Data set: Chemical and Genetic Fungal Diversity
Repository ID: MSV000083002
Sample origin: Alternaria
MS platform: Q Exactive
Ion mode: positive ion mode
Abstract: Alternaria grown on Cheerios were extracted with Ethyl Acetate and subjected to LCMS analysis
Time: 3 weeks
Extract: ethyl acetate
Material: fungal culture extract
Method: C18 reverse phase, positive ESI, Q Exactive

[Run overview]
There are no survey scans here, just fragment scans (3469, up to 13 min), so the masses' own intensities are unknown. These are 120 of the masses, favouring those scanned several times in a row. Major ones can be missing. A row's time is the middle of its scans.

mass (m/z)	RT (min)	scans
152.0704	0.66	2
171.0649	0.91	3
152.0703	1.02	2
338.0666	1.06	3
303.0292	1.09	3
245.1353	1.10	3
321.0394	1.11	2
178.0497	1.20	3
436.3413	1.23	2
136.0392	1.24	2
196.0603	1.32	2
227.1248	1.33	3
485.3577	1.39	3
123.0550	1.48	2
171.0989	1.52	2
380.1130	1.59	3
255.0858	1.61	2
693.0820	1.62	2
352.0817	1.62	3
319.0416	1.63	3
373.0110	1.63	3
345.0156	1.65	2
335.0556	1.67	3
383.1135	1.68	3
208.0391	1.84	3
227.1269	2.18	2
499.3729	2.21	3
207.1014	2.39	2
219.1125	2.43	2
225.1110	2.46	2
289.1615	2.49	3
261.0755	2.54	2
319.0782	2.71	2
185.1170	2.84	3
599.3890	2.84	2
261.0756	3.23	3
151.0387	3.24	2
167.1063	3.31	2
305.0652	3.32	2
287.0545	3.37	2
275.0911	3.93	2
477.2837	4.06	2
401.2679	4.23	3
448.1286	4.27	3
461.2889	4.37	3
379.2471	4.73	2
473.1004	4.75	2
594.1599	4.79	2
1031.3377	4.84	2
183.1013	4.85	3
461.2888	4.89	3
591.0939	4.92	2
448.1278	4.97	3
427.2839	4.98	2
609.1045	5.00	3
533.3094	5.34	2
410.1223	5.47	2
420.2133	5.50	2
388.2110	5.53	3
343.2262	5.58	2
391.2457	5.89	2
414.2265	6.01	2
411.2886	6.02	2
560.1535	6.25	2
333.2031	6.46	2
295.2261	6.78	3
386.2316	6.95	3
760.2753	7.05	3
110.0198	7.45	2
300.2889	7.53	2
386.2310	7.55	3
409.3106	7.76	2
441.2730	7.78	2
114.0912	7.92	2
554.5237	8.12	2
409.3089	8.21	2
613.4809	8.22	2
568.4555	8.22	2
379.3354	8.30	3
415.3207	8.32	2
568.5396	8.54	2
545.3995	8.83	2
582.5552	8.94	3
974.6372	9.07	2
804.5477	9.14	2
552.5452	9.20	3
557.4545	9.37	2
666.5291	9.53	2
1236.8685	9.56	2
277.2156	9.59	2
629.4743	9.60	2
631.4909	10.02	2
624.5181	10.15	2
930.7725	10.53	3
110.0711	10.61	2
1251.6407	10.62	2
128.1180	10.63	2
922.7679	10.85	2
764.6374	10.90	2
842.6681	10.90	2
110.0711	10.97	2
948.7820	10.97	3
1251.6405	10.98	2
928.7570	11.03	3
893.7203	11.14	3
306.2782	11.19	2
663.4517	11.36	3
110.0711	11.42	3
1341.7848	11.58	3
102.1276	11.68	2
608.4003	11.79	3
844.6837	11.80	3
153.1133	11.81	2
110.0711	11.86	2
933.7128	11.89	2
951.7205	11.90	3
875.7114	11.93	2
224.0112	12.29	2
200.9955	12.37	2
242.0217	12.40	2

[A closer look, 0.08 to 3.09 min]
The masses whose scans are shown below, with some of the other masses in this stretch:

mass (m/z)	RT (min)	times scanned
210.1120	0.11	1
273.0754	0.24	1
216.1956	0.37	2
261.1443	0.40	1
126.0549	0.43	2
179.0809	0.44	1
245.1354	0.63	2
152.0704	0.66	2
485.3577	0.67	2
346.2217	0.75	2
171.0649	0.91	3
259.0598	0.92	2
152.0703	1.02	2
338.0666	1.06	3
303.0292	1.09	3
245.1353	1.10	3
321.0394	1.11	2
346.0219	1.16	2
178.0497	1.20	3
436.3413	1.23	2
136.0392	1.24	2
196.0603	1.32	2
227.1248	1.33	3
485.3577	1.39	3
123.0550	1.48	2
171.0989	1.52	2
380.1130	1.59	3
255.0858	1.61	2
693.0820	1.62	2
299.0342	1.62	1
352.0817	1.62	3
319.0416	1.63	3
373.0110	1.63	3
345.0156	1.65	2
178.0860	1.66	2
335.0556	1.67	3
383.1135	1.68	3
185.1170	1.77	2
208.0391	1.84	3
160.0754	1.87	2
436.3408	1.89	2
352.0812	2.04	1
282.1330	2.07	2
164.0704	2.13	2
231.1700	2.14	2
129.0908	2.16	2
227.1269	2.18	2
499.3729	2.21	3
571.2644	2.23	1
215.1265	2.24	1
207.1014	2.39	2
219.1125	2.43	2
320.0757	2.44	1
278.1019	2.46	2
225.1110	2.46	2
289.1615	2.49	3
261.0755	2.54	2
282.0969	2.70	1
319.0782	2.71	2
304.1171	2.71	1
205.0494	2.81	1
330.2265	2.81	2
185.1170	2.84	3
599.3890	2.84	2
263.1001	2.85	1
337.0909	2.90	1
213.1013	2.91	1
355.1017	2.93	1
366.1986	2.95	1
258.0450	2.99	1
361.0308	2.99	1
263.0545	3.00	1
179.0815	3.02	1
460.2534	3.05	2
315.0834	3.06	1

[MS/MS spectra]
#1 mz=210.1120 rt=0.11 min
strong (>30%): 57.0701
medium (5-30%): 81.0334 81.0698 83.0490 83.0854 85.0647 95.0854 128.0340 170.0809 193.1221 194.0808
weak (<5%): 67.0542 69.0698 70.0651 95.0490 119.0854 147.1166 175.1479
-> Ion formula probably C11H16NO3+.
Peak assignments:
194.0808: C10H12NO3+ (CH4 lost)
170.0809: C8H12NO3+ (C3H4 lost)
128.0340: C5H6NO3+ (C6H10 lost)
119.0854: C9H11+ (C2H5NO3 lost)
95.0854: C7H11+ (C4H5NO3 lost)
95.0490: C6H7O+ (C5H9NO2 lost)
85.0647: C5H9O+ (C6H7NO2 lost)
83.0854: C6H11+ (C5H5NO3 lost)
83.0490: C5H7O+ (C6H9NO2 lost)
81.0698: C6H9+ (C5H7NO3 lost)
81.0334: C5H5O+ (C6H11NO2 lost)
70.0651: C4H8N+ (C7H8O3 lost)
69.0698: C5H9+ (C6H7NO3 lost)
67.0542: C5H7+ (C6H9NO3 lost)
57.0701: C4H9+ (C7H7NO3 lost)

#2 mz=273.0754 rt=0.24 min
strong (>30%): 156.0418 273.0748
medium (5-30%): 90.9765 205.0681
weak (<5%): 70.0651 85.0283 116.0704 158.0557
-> Small ions: 85.0283 C4H5O2+, 70.0651 C4H8N+. No formula scored well. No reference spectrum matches.

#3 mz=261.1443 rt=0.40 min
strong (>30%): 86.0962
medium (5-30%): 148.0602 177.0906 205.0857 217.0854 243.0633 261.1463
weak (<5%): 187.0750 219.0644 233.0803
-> C11H21N2O5+; most likely C11H20N2O5 as [M+H]+. No structure assigned.
Possible structures for C11H20N2O5 [M+H]+ (probability):
Isoleucylglutamate, CCC(C)C(N)C(=O)NC(CCC(=O)O)C(=O)O (16%)
Leu-Glu, CC(C)CC(N)C(=O)NC(CCC(=O)O)C(=O)O (8%)
other (76%)
Peak assignments:
261.1463: C11H21N2O5+ (precursor)
148.0602: C5H10NO4+ (C6H11NO lost)
86.0962: C5H12N+ (C6H9NO5 lost)

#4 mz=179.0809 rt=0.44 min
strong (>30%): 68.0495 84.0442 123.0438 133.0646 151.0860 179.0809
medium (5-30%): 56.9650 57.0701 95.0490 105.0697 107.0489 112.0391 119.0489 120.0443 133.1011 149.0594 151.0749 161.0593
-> Ion formula probably C9H11N2O2+.
Peak assignments:
179.0809: C9H11N2O2+ (precursor)
151.0860: C8H11N2O+ (CO lost)
123.0438: C7H7O2+ (C2H4N2 lost)
120.0443: C7H6NO+ (C2H5NO lost)
119.0489: C8H7O+ (CH4N2O lost)
112.0391: C5H6NO2+ (C4H5N lost)
107.0489: C7H7O+ (C2H4N2O lost)
105.0697: C8H9+ (CH2N2O2 lost)
95.0490: C6H7O+ (C3H4N2O lost)
84.0442: C4H6NO+ (C5H5NO lost)
68.0495: C4H6N+ (C5H5NO2 lost)

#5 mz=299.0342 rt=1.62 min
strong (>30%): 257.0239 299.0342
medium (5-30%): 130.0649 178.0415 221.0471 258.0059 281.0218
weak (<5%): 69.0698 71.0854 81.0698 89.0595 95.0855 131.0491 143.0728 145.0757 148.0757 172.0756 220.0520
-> The ion is C13H13Cl2N2O2+.
Peak assignments:
299.0342: C13H13Cl2N2O2+ (precursor)
257.0239: C11H11Cl2N2O+ (C2H2O lost)
221.0471: C11H10ClN2O+ (C2H3ClO lost)
220.0520: C12H11ClNO+ (CH2ClNO lost)
178.0415: C10H9ClN+ (C3H4ClNO2 lost)
172.0756: C11H10NO+ (C2H3Cl2NO lost)
148.0757: C9H10NO+ (C4H3Cl2NO lost)
145.0757: C9H9N2+ (C4H4Cl2O2 lost)
143.0728: C10H9N+•
131.0491: C9H7O+ (C4H6Cl2N2O lost)
130.0649: C9H8N+ (C4H5Cl2NO2 lost)
95.0855: C7H11+
81.0698: C6H9+
71.0854: C5H11+
69.0698: C5H9+

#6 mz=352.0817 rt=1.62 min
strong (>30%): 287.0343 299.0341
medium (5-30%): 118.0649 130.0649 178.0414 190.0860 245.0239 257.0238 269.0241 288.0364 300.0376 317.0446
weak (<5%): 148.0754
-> Tentatively CC(=O)Nc1ccc(C(O)C(CO)NC(=O)C(Cl)Cl)cc1 (C13H16Cl2N2O4, [M+NH4]+). Class: Benzene and substituted derivatives.
Possible structures for C13H16Cl2N2O4 [M+NH4]+ (probability):
CC(=O)Nc1ccc(C(O)C(CO)NC(=O)C(Cl)Cl)cc1 (67%)
CC(=O)Nc1cccc(C(O)C(CO)NC(=O)C(Cl)Cl)c1 (in silico) (3%)
other (30%)
Peak assignments:
317.0446: C13H15Cl2N2O3+ (H2O + NH3 lost)
299.0341: C13H13Cl2N2O2+ (2 H2O + NH3 lost)
287.0343: C12H13Cl2N2O2+
269.0241: C12H11Cl2N2O+
257.0238: C11H11Cl2N2O+
245.0239: C10H11Cl2N2O+ (C3H9NO3 lost)
190.0860: C11H12NO2+
178.0414: C10H9ClN+
148.0754: C9H10NO+
130.0649: C9H8N+
118.0649: C8H8N+

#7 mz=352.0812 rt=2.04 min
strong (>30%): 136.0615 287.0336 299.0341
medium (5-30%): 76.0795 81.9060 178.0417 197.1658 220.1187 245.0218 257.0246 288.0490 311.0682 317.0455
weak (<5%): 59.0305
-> Tentatively CC(=O)Nc1ccc(C(O)C(CO)NC(=O)C(Cl)Cl)cc1 (C13H16Cl2N2O4, [M+NH4]+). This scan alone may not settle the call.
Possible structures for C13H16Cl2N2O4 [M+NH4]+ (probability):
CC(=O)Nc1ccc(C(O)C(CO)NC(=O)C(Cl)Cl)cc1 (59%)
other (41%)
Peak assignments:
317.0455: C13H15Cl2N2O3+ (H2O + NH3 lost)
299.0341: C13H13Cl2N2O2+ (2 H2O + NH3 lost)
287.0336: C12H13Cl2N2O2+
257.0246: C11H11Cl2N2O+
178.0417: C10H9ClN+

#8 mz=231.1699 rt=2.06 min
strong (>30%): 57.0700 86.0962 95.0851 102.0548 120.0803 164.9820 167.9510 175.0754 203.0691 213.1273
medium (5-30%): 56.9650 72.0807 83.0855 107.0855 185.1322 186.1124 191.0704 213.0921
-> Ion formula probably C11H23N2O3+. This scan alone may not settle the call.

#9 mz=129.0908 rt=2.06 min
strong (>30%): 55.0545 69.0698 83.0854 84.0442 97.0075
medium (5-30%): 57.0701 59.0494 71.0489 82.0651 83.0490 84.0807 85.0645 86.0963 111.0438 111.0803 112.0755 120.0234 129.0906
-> Losses from the precursor: H2O to 111.0803, CH2O2 to 83.0854, C2H6O to 83.0490, C2H4O2 to 69.0698. Small ions: 111.0803 C7H11O+, 85.0645 C5H9O+, 84.0807 C5H10N+, 84.0442 C4H6NO+, 83.0854 C6H11+, 83.0490 C5H7O+, 82.0651 C5H8N+, 71.0489 C4H7O+, 69.0698 C5H9+, 59.0494 C3H7O+, 57.0701 C4H9+, 55.0545 C4H7+. Commonly read as 84.0807 (lysine or pipecolate immonium), 84.0442 (glutamate or glutamine fragment), though other structures fit. No formula scored well. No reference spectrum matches.

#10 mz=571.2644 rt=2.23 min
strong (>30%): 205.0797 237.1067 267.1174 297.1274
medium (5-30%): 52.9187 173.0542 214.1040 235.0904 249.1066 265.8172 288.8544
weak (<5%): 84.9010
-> The ion is C18H36N12NaO8+.
Peak assignments:
297.1274: C9H18N6NaO4+
249.1066: C8H14N6NaO2+

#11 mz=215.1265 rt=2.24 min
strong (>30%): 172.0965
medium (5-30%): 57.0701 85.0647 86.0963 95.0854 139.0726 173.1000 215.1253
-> Small ions: 172.0965 C8H14NO3+, 95.0854 C7H11+, 86.0963 C5H12N+, 85.0647 C5H9O+, 57.0701 C4H9+. No formula scored well. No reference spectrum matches.

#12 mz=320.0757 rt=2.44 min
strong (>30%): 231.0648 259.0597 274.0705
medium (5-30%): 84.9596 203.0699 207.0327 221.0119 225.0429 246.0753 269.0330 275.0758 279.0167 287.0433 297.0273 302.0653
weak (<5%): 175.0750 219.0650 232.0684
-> C15H14NO7+; most likely C15H13NO7 as [M+H]+. No structure assigned.
Peak assignments:
302.0653: C15H12NO6+ (H2O lost)
274.0705: C14H12NO5+ (CH2O2 lost)
259.0597: C14H11O5+ (CH3NO2 lost)
246.0753: C13H12NO4+ (C2H2O3 lost)
231.0648: C13H11O4+ (C2H3NO3 lost)
219.0650: C12H11O4+ (C3H3NO3 lost)
203.0699: C12H11O3+ (C3H3NO4 lost)
175.0750: C11H11O2+ (C4H3NO5 lost)

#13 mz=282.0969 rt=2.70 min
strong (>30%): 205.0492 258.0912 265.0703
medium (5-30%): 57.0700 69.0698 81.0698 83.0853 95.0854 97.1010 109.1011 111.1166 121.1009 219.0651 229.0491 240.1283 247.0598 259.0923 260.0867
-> C13H16NO6+; most likely C13H12O6 as [M+NH4]+. No structure assigned.
Peak assignments:
265.0703: C13H13O6+ (NH3 lost)
247.0598: C13H11O5+ (H2O + NH3 lost)
229.0491: C13H9O4+ (2 H2O + NH3 lost)
219.0651: C12H11O4+ (CH5NO2 lost)
205.0492: C11H9O4+ (C2H7NO2 lost)
121.1009: C9H13+ (C4H3NO6 lost)
109.1011: C8H13+ (C5H3NO6 lost)
97.1010: C7H13+ (C6H3NO6 lost)
95.0854: C7H11+ (C6H5NO6 lost)
83.0853: C6H11+ (C7H5NO6 lost)
81.0698: C6H9+
69.0698: C5H9+
57.0700: C4H9+

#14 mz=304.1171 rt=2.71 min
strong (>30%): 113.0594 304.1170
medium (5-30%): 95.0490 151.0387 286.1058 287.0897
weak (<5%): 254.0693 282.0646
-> Ion formula probably C16H18NO5+.
Peak assignments:
304.1170: C16H18NO5+ (precursor)
286.1058: C16H16NO4+ (H2O lost)
151.0387: C8H7O3+ (C8H11NO2 lost)
113.0594: C6H9O2+ (C10H9NO3 lost)
95.0490: C6H7O+

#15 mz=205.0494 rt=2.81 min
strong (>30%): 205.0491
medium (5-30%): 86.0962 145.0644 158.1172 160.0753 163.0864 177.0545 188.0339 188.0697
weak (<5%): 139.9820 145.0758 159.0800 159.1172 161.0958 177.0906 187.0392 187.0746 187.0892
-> Losses from the precursor: H2O to 187.0392, CO to 177.0545. No formula scored well. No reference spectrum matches.

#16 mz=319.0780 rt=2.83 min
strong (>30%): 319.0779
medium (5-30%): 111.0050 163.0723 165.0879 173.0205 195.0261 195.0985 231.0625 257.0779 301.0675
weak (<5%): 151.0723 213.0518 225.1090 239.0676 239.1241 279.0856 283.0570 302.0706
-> C14H16NaO7+; most likely C14H16O7 as [M+Na]+. No structure assigned.
Peak assignments:
319.0779: C14H16NaO7+ (precursor)
301.0675: C14H14NaO6+ (H2O lost)
279.0856: C14H15O6+ (HNaO lost)
257.0779: C13H14NaO4+ (CH2O3 lost)
239.0676: C13H12NaO3+ (CH4O4 lost)
231.0625: C11H12NaO4+ (C3H4O3 lost)
213.0518: C11H10NaO3+ (C3H6O4 lost)
195.0261: C7H8NaO5+ (C7H8O2 lost)
173.0205: C8H6NaO3+ (C6H10O4 lost)
163.0723: C8H12NaO2+ (C6H4O5 lost)
151.0723: C7H12NaO2+ (C7H4O5 lost)
111.0050: C3H4NaO3+

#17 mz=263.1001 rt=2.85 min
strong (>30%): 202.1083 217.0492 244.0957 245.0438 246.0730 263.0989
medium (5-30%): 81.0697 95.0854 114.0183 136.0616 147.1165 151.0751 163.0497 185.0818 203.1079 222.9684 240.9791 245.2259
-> Losses from the precursor: NH3 to 246.0730. Small ions: 151.0751 C9H11O2+, 136.0616 C5H6N5+, 114.0183 C4H4NO3+, 95.0854 C7H11+, 81.0697 C6H9+. Commonly read as 136.0616 (protonated adenine), though other structures fit. No formula scored well. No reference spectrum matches.

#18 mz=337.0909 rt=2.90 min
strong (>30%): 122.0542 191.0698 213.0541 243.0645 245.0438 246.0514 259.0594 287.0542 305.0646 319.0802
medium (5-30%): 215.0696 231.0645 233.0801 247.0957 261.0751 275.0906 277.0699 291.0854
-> The ion is C16H17O8+.
Peak assignments:
319.0802: C16H15O7+ (H2O lost)
305.0646: C15H13O7+ (CH4O lost)
291.0854: C15H15O6+ (CH2O2 lost)
287.0542: C15H11O6+
277.0699: C14H13O6+ (C2H4O2 lost)
275.0906: C15H15O5+ (CH2O3 lost)
261.0751: C14H13O5+ (C2H4O3 lost)
259.0594: C14H11O5+ (C2H6O3 lost)
247.0957: C14H15O4+ (C2H2O4 lost)
246.0514: C13H10O5+•
245.0438: C13H9O5+ (C3H8O3 lost)
243.0645: C14H11O4+ (C2H6O4 lost)
233.0801: C13H13O4+ (C3H4O4 lost)
231.0645: C13H11O4+ (C3H6O4 lost)
215.0696: C13H11O3+ (C3H6O5 lost)
213.0541: C13H9O3+ (C3H8O5 lost)
191.0698: C11H11O3+ (C5H6O5 lost)

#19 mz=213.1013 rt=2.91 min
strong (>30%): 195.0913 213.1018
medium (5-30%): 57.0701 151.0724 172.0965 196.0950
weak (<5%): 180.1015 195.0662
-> C13H13N2O+; most likely C13H12N2O as [M+H]+. No structure assigned.
Possible structures for C13H12N2O [M+H]+ (probability):
Cordysinin C, CC(O)c1nccc2c1[nH]c1ccccc12 (16%)
2-(9H-beta-Carbolin-1-yl)ethanol, OCCc1nccc2c1[nH]c1ccccc12 (10%)
other (74%)
Peak assignments:
213.1018: C13H13N2O+ (precursor)
195.0913: C13H11N2+ (H2O lost)

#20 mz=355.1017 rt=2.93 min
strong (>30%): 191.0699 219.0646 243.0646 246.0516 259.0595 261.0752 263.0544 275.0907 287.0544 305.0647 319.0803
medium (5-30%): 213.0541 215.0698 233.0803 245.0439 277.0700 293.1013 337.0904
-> The ion is C16H19O9+.
Peak assignments:
337.0904: C16H17O8+ (H2O lost)
319.0803: C16H15O7+ (2 H2O lost)
305.0647: C15H13O7+
293.1013: C15H17O6+ (CH2O3 lost)
287.0544: C15H11O6+
277.0700: C14H13O6+ (C2H6O3 lost)
275.0907: C15H15O5+ (CH4O4 lost)
263.0544: C13H11O6+ (C3H8O3 lost)
261.0752: C14H13O5+ (C2H6O4 lost)
259.0595: C14H11O5+
246.0516: C13H10O5+•
245.0439: C13H9O5+
243.0646: C14H11O4+
233.0803: C13H13O4+ (C3H6O5 lost)
219.0646: C12H11O4+ (C4H8O5 lost)
215.0698: C13H11O3+ (C3H8O6 lost)
213.0541: C13H9O3+
191.0699: C11H11O3+ (C5H8O6 lost)

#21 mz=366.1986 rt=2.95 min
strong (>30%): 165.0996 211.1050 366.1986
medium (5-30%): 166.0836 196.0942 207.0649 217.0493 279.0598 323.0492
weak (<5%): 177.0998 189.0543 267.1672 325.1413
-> C16H29N3NaO5+; most likely C16H29N3O5 as [M+Na]+. No structure assigned.
Possible structures for C16H29N3O5 [M+Na]+ (probability):
CC(=O)NCCCCC(NC(=O)C(CC(C)C)NC(C)=O)C(=O)O (in silico) (11%)
CCC(C)C(NC(C)=O)C(=O)NC(CCCCNC(C)=O)C(=O)O (in silico) (5%)
other (84%)
Peak assignments:
366.1986: C16H29N3NaO5+ (precursor)
267.1672: C12H24N2NaO3+ (C4H5NO2 lost)
211.1050: C8H16N2NaO3+ (C8H13NO2 lost)
196.0942: C8H15NNaO3+ (C8H14N2O2 lost)
189.0543: C11H9O3+
177.0998: C8H14N2NaO+ (C8H15NO4 lost)
166.0836: C7H13NNaO2+
165.0996: C7H14N2NaO+

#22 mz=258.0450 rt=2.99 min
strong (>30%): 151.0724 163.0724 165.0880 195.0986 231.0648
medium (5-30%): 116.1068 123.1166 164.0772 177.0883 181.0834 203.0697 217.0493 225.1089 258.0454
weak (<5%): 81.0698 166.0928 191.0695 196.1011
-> No formula scored well. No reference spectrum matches.

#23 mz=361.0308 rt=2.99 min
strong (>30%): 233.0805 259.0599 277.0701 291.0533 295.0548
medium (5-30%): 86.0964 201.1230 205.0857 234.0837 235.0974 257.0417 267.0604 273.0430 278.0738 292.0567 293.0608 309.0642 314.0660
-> Small ions: 86.0964 C5H12N+. No formula scored well. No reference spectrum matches.

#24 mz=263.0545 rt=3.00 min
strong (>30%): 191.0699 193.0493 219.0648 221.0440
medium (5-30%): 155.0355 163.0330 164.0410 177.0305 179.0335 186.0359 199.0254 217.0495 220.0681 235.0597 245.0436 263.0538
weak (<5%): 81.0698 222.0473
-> The ion is C13H11O6+.
Peak assignments:
263.0538: C13H11O6+ (precursor)
245.0436: C13H9O5+ (H2O lost)
235.0597: C12H11O5+ (CO lost)
221.0440: C11H9O5+ (C2H2O lost)
219.0648: C12H11O4+ (CO2 lost)
217.0495: C12H9O4+ (CH2O2 lost)
193.0493: C10H9O4+ (C3H2O2 lost)
191.0699: C11H11O3+ (C2O3 lost)
179.0335: C9H7O4+ (C4H4O2 lost)

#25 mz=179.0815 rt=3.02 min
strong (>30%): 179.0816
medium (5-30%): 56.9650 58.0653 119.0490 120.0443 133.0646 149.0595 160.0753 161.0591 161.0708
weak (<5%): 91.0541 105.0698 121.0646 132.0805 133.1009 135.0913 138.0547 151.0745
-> The ion is C9H11N2O2+.
Peak assignments:
179.0816: C9H11N2O2+ (precursor)
161.0708: C9H9N2O+ (H2O lost)
138.0547: C7H8NO2+ (C2H3N lost)
135.0913: C8H11N2+ (CO2 lost)
121.0646: C8H9O+ (CH2N2O lost)
120.0443: C7H6NO+ (C2H5NO lost)
119.0490: C8H7O+ (CH4N2O lost)
105.0698: C8H9+ (CH2N2O2 lost)
91.0541: C7H7+ (C2H4N2O2 lost)
58.0653: C3H8N+ (C6H3NO2 lost)

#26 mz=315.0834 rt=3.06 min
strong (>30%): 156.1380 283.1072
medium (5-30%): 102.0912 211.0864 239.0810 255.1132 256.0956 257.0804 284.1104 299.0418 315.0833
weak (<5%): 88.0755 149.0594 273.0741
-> The ion is C15H16NaO6+. This ion alone may not settle the call. Much of the strong signal is not assigned to this ion.

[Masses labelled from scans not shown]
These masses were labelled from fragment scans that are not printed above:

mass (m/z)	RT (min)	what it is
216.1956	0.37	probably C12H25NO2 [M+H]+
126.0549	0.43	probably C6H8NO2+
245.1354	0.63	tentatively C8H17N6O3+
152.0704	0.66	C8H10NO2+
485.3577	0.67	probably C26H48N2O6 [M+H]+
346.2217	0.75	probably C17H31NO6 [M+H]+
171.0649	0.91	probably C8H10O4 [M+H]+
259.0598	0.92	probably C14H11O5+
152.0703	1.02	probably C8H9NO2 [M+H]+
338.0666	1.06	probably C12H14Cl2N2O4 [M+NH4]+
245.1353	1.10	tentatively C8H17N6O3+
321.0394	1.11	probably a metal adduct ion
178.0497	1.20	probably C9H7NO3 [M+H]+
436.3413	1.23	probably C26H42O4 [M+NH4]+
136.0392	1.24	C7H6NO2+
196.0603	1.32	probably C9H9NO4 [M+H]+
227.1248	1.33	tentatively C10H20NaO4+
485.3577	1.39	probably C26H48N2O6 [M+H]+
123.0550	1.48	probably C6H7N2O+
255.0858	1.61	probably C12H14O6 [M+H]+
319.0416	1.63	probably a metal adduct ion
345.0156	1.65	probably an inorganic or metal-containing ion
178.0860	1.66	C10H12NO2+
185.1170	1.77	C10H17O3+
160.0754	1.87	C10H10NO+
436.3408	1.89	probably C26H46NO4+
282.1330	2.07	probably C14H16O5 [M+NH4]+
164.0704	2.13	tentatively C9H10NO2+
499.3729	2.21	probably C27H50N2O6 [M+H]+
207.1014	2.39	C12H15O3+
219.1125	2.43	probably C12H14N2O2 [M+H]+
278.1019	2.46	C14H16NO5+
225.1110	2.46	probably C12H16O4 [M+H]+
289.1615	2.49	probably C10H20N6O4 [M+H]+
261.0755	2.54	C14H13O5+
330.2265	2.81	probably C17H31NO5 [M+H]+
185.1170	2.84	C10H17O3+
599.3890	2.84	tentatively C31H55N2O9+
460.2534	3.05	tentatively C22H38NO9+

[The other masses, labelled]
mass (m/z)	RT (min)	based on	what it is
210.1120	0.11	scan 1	tentatively C11H16NO3+
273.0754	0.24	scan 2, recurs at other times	unassigned (perhaps background, or a peak's tail)
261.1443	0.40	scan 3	probably C11H20N2O5 [M+H]+
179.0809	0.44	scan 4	tentatively C9H11N2O2+
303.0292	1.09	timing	probably [M+H-H2O]+ of the molecule that gives 338.0666 (C12H14Cl2N2O4)
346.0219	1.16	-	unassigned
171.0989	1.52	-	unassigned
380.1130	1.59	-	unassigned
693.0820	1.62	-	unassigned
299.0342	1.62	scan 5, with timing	probably [M+H-2H2O]+ of the molecule that gives 352.0817 (tentatively CC(=O)Nc1ccc(C(O)C(CO)NC(=O)C(Cl)Cl)cc1)
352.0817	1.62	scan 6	tentatively CC(=O)Nc1ccc(C(O)C(CO)NC(=O)C(Cl)Cl)cc1, C13H16Cl2N2O4 [M+NH4]+
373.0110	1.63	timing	probably [M+K]+ of the molecule that gives 352.0817 (tentatively CC(=O)Nc1ccc(C(O)C(CO)NC(=O)C(Cl)Cl)cc1)
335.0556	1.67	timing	probably [M+H]+ of the molecule that gives 352.0817 (tentatively CC(=O)Nc1ccc(C(O)C(CO)NC(=O)C(Cl)Cl)cc1)
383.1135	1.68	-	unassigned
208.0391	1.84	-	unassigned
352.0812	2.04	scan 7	tentatively CC(=O)Nc1ccc(C(O)C(CO)NC(=O)C(Cl)Cl)cc1, C13H16Cl2N2O4 [M+NH4]+
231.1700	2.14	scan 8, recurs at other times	tentatively C11H23N2O3+ (perhaps background, or a peak's tail)
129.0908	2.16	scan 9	unassigned
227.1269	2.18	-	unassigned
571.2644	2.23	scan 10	C18H36N12NaO8+
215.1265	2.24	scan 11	unassigned
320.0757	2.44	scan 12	probably C15H13NO7 [M+H]+
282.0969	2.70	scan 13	probably C13H12O6 [M+NH4]+
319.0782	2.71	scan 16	probably C14H16O7 [M+Na]+
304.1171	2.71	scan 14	tentatively C16H18NO5+
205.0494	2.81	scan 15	unassigned
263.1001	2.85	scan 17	unassigned
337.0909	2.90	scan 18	C16H17O8+
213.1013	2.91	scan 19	probably C13H12N2O [M+H]+
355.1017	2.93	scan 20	C16H19O9+
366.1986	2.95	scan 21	probably C16H29N3O5 [M+Na]+
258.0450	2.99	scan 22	unassigned
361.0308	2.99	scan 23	unassigned
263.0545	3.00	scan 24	C13H11O6+
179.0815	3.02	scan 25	C9H11N2O2+
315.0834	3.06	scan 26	probably C15H16NaO6+ (the spectrum may be mixed)

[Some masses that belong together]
- At 1.06 min, 2 masses probably come from one molecule, C12H14Cl2N2O4: 338.0666 [M+NH4]+ and 303.0292 [M+H-H2O]+.
- At 1.62 min, 4 masses probably come from one molecule, tentatively CC(=O)Nc1ccc(C(O)C(CO)NC(=O)C(Cl)Cl)cc1 (C13H16Cl2N2O4): 352.0817 [M+NH4]+, 335.0556 [M+H]+, 373.0110 [M+K]+ and 299.0342 [M+H-2H2O]+.